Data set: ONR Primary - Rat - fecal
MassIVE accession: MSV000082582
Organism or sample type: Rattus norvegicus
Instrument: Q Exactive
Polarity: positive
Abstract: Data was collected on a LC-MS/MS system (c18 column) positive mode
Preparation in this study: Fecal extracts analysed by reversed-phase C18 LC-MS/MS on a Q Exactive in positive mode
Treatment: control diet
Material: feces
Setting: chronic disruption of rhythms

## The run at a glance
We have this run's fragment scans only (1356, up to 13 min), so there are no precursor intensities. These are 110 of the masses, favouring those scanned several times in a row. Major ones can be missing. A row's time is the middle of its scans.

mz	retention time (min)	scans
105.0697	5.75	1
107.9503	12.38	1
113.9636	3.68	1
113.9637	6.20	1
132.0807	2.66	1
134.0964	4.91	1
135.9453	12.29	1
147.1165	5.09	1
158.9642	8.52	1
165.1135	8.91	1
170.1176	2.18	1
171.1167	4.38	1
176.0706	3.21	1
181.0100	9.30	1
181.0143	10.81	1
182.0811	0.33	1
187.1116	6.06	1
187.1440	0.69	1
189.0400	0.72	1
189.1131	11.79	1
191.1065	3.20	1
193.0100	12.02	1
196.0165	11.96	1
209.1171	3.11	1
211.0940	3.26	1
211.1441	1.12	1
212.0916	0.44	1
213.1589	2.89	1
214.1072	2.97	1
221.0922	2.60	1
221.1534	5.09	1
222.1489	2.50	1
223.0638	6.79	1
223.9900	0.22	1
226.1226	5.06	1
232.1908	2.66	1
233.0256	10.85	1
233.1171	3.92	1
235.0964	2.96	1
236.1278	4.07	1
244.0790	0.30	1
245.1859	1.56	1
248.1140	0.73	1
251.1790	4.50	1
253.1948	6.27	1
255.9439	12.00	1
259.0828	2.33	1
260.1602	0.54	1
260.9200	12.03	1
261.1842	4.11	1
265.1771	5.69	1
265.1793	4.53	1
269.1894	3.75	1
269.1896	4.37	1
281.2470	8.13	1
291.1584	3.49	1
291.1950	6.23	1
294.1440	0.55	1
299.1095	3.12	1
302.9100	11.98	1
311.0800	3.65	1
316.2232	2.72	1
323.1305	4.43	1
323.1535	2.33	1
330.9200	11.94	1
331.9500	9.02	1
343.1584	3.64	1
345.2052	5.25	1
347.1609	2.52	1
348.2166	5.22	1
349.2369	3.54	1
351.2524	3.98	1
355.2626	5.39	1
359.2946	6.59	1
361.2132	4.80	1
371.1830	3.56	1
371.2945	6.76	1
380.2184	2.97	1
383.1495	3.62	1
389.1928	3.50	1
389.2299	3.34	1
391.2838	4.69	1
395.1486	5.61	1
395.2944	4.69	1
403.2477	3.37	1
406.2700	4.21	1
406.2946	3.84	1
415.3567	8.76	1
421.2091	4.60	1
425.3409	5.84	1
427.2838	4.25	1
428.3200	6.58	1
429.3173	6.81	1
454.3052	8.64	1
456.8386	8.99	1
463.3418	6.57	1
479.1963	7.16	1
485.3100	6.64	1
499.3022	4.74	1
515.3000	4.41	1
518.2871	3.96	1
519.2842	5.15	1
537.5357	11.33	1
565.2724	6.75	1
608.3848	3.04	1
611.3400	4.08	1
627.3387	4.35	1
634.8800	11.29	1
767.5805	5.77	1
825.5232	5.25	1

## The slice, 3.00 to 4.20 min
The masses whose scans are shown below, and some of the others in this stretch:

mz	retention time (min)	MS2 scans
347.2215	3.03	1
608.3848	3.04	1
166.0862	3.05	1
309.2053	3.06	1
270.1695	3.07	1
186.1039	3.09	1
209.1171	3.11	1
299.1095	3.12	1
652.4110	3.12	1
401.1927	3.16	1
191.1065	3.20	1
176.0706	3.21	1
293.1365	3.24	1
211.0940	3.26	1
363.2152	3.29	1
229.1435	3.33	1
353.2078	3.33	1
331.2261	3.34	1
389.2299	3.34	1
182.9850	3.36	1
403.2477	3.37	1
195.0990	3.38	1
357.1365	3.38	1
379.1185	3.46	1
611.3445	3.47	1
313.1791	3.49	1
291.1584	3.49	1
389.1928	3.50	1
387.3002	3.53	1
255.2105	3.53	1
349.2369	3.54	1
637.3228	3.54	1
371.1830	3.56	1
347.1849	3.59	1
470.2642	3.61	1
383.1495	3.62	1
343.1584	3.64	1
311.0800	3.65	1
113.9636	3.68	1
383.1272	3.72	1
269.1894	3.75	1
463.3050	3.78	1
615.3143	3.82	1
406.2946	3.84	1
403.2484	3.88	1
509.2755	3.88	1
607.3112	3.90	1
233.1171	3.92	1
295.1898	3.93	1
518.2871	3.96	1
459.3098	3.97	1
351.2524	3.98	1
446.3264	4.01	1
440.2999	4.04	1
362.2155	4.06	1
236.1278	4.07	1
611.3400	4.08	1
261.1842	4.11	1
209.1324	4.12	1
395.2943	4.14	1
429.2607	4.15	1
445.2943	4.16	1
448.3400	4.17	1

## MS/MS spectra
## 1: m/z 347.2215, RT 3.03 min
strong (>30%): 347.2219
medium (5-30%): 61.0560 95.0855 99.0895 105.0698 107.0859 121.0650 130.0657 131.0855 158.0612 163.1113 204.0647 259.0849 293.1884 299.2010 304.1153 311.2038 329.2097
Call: Composition C21H31O4+; not identified further.

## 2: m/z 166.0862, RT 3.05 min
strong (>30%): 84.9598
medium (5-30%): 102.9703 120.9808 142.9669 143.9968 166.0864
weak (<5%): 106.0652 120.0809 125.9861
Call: Composition C9H12NO2+; not identified further. Much of the strong signal is not assigned to this ion.

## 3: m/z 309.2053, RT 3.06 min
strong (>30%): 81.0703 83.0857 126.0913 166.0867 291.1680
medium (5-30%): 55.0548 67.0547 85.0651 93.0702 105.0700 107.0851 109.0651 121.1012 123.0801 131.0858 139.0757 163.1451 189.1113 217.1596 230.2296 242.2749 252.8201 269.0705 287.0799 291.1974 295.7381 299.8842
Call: Composition C18H29O4+; not identified further. A better scan would help confirm this.

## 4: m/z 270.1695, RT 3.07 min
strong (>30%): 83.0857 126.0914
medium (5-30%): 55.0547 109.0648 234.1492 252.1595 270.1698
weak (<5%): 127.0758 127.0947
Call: C14H24NO4+; most likely C14H23NO4 as [M+H]+. No structure assigned. (p = 0.76).
Fragment ions: 270.1698 precursor | 252.1595 C14H22NO3+ | 234.1492 C14H20NO2+ | 126.0914 C7H12NO+ | 109.0648 C7H9O+ | 83.0857 C6H11+ | 55.0547 C4H7+

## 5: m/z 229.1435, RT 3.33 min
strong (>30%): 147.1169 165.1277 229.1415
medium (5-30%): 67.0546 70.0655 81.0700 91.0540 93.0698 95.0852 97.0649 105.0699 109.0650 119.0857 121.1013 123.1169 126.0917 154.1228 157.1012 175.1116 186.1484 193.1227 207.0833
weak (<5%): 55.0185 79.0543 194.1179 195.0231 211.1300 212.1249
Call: Losses from the precursor: 3 H2O to 175.1116, CH2O2 + H2O to 165.1277. Small ions: 165.1277 C11H17O+, 154.1228 C9H16NO+, 123.1169 C9H15+, 121.1013 C9H13+, 109.0650 C7H9O+, 97.0649 C6H9O+, 95.0852 C7H11+, 93.0698 C7H9+, 81.0700 C6H9+, 70.0655 C4H8N+, 67.0546 C5H7+. Formula: undetermined. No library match.

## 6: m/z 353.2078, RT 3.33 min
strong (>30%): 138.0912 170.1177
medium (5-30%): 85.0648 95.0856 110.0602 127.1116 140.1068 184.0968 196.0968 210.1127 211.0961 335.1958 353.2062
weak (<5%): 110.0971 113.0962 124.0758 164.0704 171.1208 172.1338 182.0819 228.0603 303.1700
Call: Formula candidates: C18H29N2O5+ 0.77. Top candidate: [M+H]+ of C18H28N2O5. Under C18H29N2O5+: fragment formulas: 335.1958 C18H27N2O4+, 211.0961 C11H15O4+, 210.1127 C11H16NO3+, 196.0968 C10H14NO3+, 184.0968 C9H14NO3+, 170.1177 C9H16NO2+, 140.1068 C8H14NO+, 138.0912 C8H12NO+, 127.1116 C8H15O+, 110.0602 C6H8NO+, 95.0856 C7H11+, 85.0648 C5H9O+. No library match.

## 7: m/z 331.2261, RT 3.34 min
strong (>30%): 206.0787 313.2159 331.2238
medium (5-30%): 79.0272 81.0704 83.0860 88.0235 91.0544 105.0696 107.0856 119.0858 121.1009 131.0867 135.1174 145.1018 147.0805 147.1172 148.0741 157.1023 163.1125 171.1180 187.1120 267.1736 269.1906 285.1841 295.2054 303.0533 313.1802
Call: Losses from the precursor: H2O to 313.2159, 2 H2O to 295.2054, C2H6O to 285.1841. Small ions: 163.1125 C11H15O+, 147.1172 C11H15+, 145.1018 C11H13+, 135.1174 C10H15+, 121.1009 C9H13+, 119.0858 C9H11+, 107.0856 C8H11+, 105.0696 C8H9+, 91.0544 C7H7+, 83.0860 C6H11+, 81.0704 C6H9+. Formula: undetermined. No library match.

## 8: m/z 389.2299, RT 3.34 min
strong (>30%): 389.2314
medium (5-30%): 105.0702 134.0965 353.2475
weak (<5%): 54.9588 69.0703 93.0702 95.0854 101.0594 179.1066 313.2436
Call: Best ion formula, uncertain: C21H34NaO5+. (p = 0.52).
Fragment ions: 389.2314 precursor | 179.1066 C11H15O2+ | 105.0702 C8H9+ | 101.0594 C5H9O2+ | 95.0854 C7H11+ | 93.0702 C7H9+ | 69.0703 C5H9+

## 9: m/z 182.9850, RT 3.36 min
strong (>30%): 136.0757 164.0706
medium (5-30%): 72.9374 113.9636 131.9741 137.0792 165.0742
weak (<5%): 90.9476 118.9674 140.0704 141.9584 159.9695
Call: Likely iron adduct ion: FeC5H7N2O2+. A better scan would help confirm this. (p = 0.92)

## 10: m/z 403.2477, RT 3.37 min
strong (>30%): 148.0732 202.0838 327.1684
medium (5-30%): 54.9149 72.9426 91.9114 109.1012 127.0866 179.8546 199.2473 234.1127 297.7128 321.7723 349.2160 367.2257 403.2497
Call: Composition C24H35O5+; not identified further. A better scan would help confirm this. (p = 0.98).
Fragment ions: 403.2497 precursor | 367.2257 C24H31O3+ | 349.2160 C24H29O2+ | 109.1012 C8H13+

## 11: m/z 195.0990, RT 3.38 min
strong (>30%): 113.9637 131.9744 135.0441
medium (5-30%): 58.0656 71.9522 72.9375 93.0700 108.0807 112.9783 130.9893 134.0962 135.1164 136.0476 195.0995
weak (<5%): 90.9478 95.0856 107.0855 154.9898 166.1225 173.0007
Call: Best ion formula, uncertain: C9H16NaO3+. The call may need more than this one scan. Much of the strong signal is not assigned to this ion.

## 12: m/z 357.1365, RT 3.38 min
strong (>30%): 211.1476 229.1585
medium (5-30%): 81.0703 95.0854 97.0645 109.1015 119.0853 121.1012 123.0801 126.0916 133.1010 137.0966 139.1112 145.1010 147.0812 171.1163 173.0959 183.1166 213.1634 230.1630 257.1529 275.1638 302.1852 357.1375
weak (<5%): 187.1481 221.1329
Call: C17H25O6S+; most likely C17H24O6S as [M+H]+. No structure assigned. (p = 0.71).
Fragment ions: 357.1375 precursor | 275.1638 C17H23O3+ | 257.1529 C17H21O2+ | 229.1585 C16H21O+ | 213.1634 C16H21+ | 211.1476 C16H19+ | 187.1481 C14H19+ | 183.1166 C14H15+ | 173.0959 C12H13O+ | 171.1163 C13H15+ | 147.0812 C10H11O+ | 145.1010 C11H13+ | 139.1112 C9H15O+ | 137.0966 C9H13O+ | 133.1010 C10H13+ | 123.0801 C8H11O+ | 121.1012 C9H13+ | 119.0853 C9H11+ | 109.1015 C8H13+ | 97.0645 C6H9O+ | 95.0854 C7H11+ | 81.0703 C6H9+

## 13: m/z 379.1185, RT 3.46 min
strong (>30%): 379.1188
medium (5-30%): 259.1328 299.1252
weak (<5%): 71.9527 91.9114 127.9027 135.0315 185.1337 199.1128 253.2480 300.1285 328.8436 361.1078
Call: Elutes with scan 12, and the two masses fit one molecule, C17H24O6S, as [M+H]+ there and [M+Na]+ here. So this ion is probably C17H24NaO6S+.
Fragment ions: 379.1188 precursor | 361.1078 C17H22NaO5S+ | 299.1252 C16H20NaO4+ | 259.1328 C16H19O3+

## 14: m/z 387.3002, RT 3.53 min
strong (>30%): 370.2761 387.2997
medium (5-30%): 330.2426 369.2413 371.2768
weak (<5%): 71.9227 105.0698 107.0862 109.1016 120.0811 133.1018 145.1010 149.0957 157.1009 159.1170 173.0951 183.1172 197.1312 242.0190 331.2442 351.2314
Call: Best ion formula, uncertain: C24H39N2O2+.

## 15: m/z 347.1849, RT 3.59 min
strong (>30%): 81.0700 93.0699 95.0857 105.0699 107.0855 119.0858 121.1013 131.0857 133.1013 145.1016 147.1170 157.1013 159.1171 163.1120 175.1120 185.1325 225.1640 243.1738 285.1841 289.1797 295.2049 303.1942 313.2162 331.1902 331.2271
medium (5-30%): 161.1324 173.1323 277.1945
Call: Composition C20H27O5+; not identified further. (p = 0.92).
Fragment ions: 289.1797 C18H25O3+ | 285.1841 C19H25O2+ | 243.1738 C17H23O+ | 225.1640 C17H21+ | 185.1325 C14H17+ | 175.1120 C12H15O+ | 173.1323 C13H17+ | 163.1120 C11H15O+ | 161.1324 C12H17+ | 159.1171 C12H15+ | 157.1013 C12H13+ | 147.1170 C11H15+ | 145.1016 C11H13+ | 133.1013 C10H13+ | 131.0857 C10H11+ | 121.1013 C9H13+ | 119.0858 C9H11+ | 107.0855 C8H11+ | 105.0699 C8H9+ | 95.0857 C7H11+ | 93.0699 C7H9+ | 81.0700 C6H9+

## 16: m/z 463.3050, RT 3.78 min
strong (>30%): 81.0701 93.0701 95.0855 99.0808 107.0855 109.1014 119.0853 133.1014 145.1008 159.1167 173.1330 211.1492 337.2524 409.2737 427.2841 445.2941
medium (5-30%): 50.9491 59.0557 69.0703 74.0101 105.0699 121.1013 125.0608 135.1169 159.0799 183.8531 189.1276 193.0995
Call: Composition C27H43O6+; not identified further. (p = 1.00).
Fragment ions: 445.2941 C27H41O5+ | 427.2841 C27H39O4+ | 409.2737 C27H37O3+ | 337.2524 C24H33O+ | 211.1492 C16H19+ | 189.1276 C13H17O+ | 173.1330 C13H17+ | 159.1167 C12H15+ | 159.0799 C11H11O+ | 145.1008 C11H13+ | 135.1169 C10H15+ | 133.1014 C10H13+ | 125.0608 C7H9O2+ | 121.1013 C9H13+ | 119.0853 C9H11+ | 109.1014 C8H13+ | 107.0855 C8H11+ | 105.0699 C8H9+ | 99.0808 C6H11O+ | 95.0855 C7H11+ | 93.0701 C7H9+ | 81.0701 C6H9+ | 69.0703 C5H9+

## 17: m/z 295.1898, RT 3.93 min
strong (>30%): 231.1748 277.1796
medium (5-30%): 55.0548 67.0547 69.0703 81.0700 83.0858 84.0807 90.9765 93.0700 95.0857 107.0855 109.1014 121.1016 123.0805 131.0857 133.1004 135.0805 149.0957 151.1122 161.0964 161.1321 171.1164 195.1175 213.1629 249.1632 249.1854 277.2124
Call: C17H27O4+; most likely C17H26O4 as [M+H]+. No structure assigned. (p = 0.86).
Fragment ions: 277.1796 C17H25O3+ | 249.1854 C16H25O2+ | 231.1748 C16H23O+ | 195.1175 C15H15+ | 161.1321 C12H17+ | 161.0964 C11H13O+ | 151.1122 C10H15O+ | 149.0957 C10H13O+ | 135.0805 C9H11O+ | 133.1004 C10H13+ | 131.0857 C10H11+ | 123.0805 C8H11O+ | 121.1016 C9H13+ | 109.1014 C8H13+ | 107.0855 C8H11+ | 95.0857 C7H11+ | 93.0700 C7H9+ | 83.0858 C6H11+ | 81.0700 C6H9+ | 69.0703 C5H9+ | 67.0547 C5H7+ | 55.0548 C4H7+

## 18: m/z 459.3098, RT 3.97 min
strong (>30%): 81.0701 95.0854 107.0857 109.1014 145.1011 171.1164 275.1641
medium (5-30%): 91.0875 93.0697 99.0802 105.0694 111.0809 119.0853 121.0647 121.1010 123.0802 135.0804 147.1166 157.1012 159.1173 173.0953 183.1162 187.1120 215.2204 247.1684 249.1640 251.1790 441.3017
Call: Precursor ion composition C28H43O5+; no structure assigned.
Fragment ions: 441.3017 C28H41O4+ | 275.1641 C17H23O3+ | 251.1790 C19H23+ | 249.1640 C19H21+ | 247.1684 C16H23O2+ | 187.1120 C13H15O+ | 183.1162 C14H15+ | 173.0953 C12H13O+ | 171.1164 C13H15+ | 159.1173 C12H15+ | 157.1012 C12H13+ | 147.1166 C11H15+ | 145.1011 C11H13+ | 135.0804 C9H11O+ | 123.0802 C8H11O+ | 121.1010 C9H13+ | 121.0647 C8H9O+ | 119.0853 C9H11+ | 111.0809 C7H11O+ | 109.1014 C8H13+ | 107.0857 C8H11+ | 105.0694 C8H9+ | 99.0802 C6H11O+ | 95.0854 C7H11+ | 93.0697 C7H9+ | 81.0701 C6H9+

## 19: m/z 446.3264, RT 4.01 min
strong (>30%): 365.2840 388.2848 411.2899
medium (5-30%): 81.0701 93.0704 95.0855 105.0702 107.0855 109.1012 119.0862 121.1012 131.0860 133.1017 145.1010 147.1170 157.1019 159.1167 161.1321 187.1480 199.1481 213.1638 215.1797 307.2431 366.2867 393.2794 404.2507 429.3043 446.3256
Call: Level 4: C27H44NO4+.
Fragment ions: 446.3256 precursor | 411.2899 C27H39O3+ | 393.2794 C27H37O2+ | 388.2848 C24H38NO3+ | 365.2840 C26H37O+ | 215.1797 C16H23+ | 213.1638 C16H21+ | 199.1481 C15H19+ | 187.1480 C14H19+ | 161.1321 C12H17+ | 159.1167 C12H15+ | 157.1019 C12H13+ | 147.1170 C11H15+ | 145.1010 C11H13+ | 133.1017 C10H13+ | 131.0860 C10H11+ | 121.1012 C9H13+ | 119.0862 C9H11+ | 109.1012 C8H13+ | 107.0855 C8H11+ | 105.0702 C8H9+ | 95.0855 C7H11+ | 93.0704 C7H9+ | 81.0701 C6H9+

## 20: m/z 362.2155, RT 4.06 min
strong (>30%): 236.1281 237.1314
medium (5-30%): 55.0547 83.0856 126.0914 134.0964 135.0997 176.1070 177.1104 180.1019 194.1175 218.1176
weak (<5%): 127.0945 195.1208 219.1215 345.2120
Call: Small ions: 134.0964 C9H12N+, 126.0914 C7H12NO+, 83.0856 C6H11+, 55.0547 C4H7+. Formula: undetermined. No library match.

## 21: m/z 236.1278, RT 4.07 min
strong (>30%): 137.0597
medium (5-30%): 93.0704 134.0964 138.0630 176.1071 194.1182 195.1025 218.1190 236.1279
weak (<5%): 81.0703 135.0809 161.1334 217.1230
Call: Composition C13H18NO3+; not identified further. (p = 0.98).
Fragment ions: 236.1279 precursor | 195.1025 C11H15O3+ | 194.1182 C11H16NO2+ | 176.1071 C11H14NO+ | 137.0597 C8H9O2+ | 134.0964 C9H12N+ | 93.0704 C7H9+

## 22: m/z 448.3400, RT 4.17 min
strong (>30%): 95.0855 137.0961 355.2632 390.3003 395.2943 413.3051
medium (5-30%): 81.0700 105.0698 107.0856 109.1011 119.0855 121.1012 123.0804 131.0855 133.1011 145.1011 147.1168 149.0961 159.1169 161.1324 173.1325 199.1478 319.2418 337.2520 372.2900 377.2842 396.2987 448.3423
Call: Composition C27H46NO4+; not identified further. (p = 0.98).
Fragment ions: 448.3423 precursor | 413.3051 C27H41O3+ | 395.2943 C27H39O2+ | 390.3003 C24H40NO3+ | 377.2842 C27H37O+ | 372.2900 C24H38NO2+ | 355.2632 C24H35O2+ | 337.2520 C24H33O+ | 319.2418 C24H31+ | 199.1478 C15H19+ | 173.1325 C13H17+ | 161.1324 C12H17+ | 159.1169 C12H15+ | 149.0961 C10H13O+ | 147.1168 C11H15+ | 145.1011 C11H13+ | 137.0961 C9H13O+ | 133.1011 C10H13+ | 131.0855 C10H11+ | 123.0804 C8H11O+ | 121.1012 C9H13+ | 119.0855 C9H11+ | 109.1011 C8H13+ | 107.0856 C8H11+ | 105.0698 C8H9+ | 95.0855 C7H11+ | 81.0700 C6H9+

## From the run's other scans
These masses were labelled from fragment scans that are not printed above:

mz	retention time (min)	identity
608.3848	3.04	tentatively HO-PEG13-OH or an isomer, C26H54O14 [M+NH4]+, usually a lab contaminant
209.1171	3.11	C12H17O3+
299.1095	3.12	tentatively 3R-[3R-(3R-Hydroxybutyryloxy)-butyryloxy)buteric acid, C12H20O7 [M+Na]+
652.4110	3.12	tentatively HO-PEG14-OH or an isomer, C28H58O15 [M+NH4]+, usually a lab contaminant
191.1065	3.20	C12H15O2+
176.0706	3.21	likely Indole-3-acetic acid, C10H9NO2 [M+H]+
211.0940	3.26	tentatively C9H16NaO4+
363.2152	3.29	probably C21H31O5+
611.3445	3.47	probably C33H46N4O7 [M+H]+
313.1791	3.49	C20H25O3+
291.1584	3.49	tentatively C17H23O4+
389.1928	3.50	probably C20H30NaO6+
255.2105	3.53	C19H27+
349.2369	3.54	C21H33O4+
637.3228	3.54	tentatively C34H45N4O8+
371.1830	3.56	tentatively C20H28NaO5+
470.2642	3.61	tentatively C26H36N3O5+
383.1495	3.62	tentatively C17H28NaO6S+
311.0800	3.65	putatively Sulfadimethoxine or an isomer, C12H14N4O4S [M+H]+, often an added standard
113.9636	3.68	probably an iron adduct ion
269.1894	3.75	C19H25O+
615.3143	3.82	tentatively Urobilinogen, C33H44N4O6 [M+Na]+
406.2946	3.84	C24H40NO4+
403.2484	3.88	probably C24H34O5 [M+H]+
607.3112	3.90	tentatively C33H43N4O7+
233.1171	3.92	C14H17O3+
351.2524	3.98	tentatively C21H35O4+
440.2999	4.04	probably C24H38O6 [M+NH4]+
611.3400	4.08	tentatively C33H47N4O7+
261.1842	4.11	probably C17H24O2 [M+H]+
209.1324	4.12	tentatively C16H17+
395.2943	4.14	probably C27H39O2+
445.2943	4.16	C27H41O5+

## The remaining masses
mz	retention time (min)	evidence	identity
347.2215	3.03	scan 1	probably C21H31O4+
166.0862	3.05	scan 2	probably C9H12NO2+ (the spectrum may be mixed)
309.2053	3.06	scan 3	probably C18H29O4+
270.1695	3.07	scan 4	probably C14H23NO4 [M+H]+
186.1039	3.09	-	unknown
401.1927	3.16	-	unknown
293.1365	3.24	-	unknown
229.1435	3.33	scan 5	unknown
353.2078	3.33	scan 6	unknown
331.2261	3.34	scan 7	unknown
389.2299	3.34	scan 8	tentatively C21H34NaO5+
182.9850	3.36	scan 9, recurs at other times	probably an iron adduct ion (perhaps background, or a peak's tail)
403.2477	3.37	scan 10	probably C24H35O5+
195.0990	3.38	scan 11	tentatively C9H16NaO3+ (the spectrum may be mixed)
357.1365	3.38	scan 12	probably C17H24O6S [M+H]+
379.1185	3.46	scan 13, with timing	probably [M+Na]+ of the molecule that gives 357.1365 (C17H24O6S)
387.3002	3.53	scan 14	tentatively C24H39N2O2+
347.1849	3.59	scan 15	C20H27O5+
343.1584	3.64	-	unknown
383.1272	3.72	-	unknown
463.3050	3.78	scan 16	C27H43O6+
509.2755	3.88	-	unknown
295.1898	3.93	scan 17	probably C17H26O4 [M+H]+
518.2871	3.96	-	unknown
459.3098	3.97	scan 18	C28H43O5+
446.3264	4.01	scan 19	C27H44NO4+
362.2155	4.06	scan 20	unknown
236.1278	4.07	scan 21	C13H18NO3+
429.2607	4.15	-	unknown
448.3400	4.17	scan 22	C27H46NO4+

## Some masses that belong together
- At 3.38 min, 2 masses probably come from one molecule, C17H24O6S: 357.1365 [M+H]+ and 379.1185 [M+Na]+.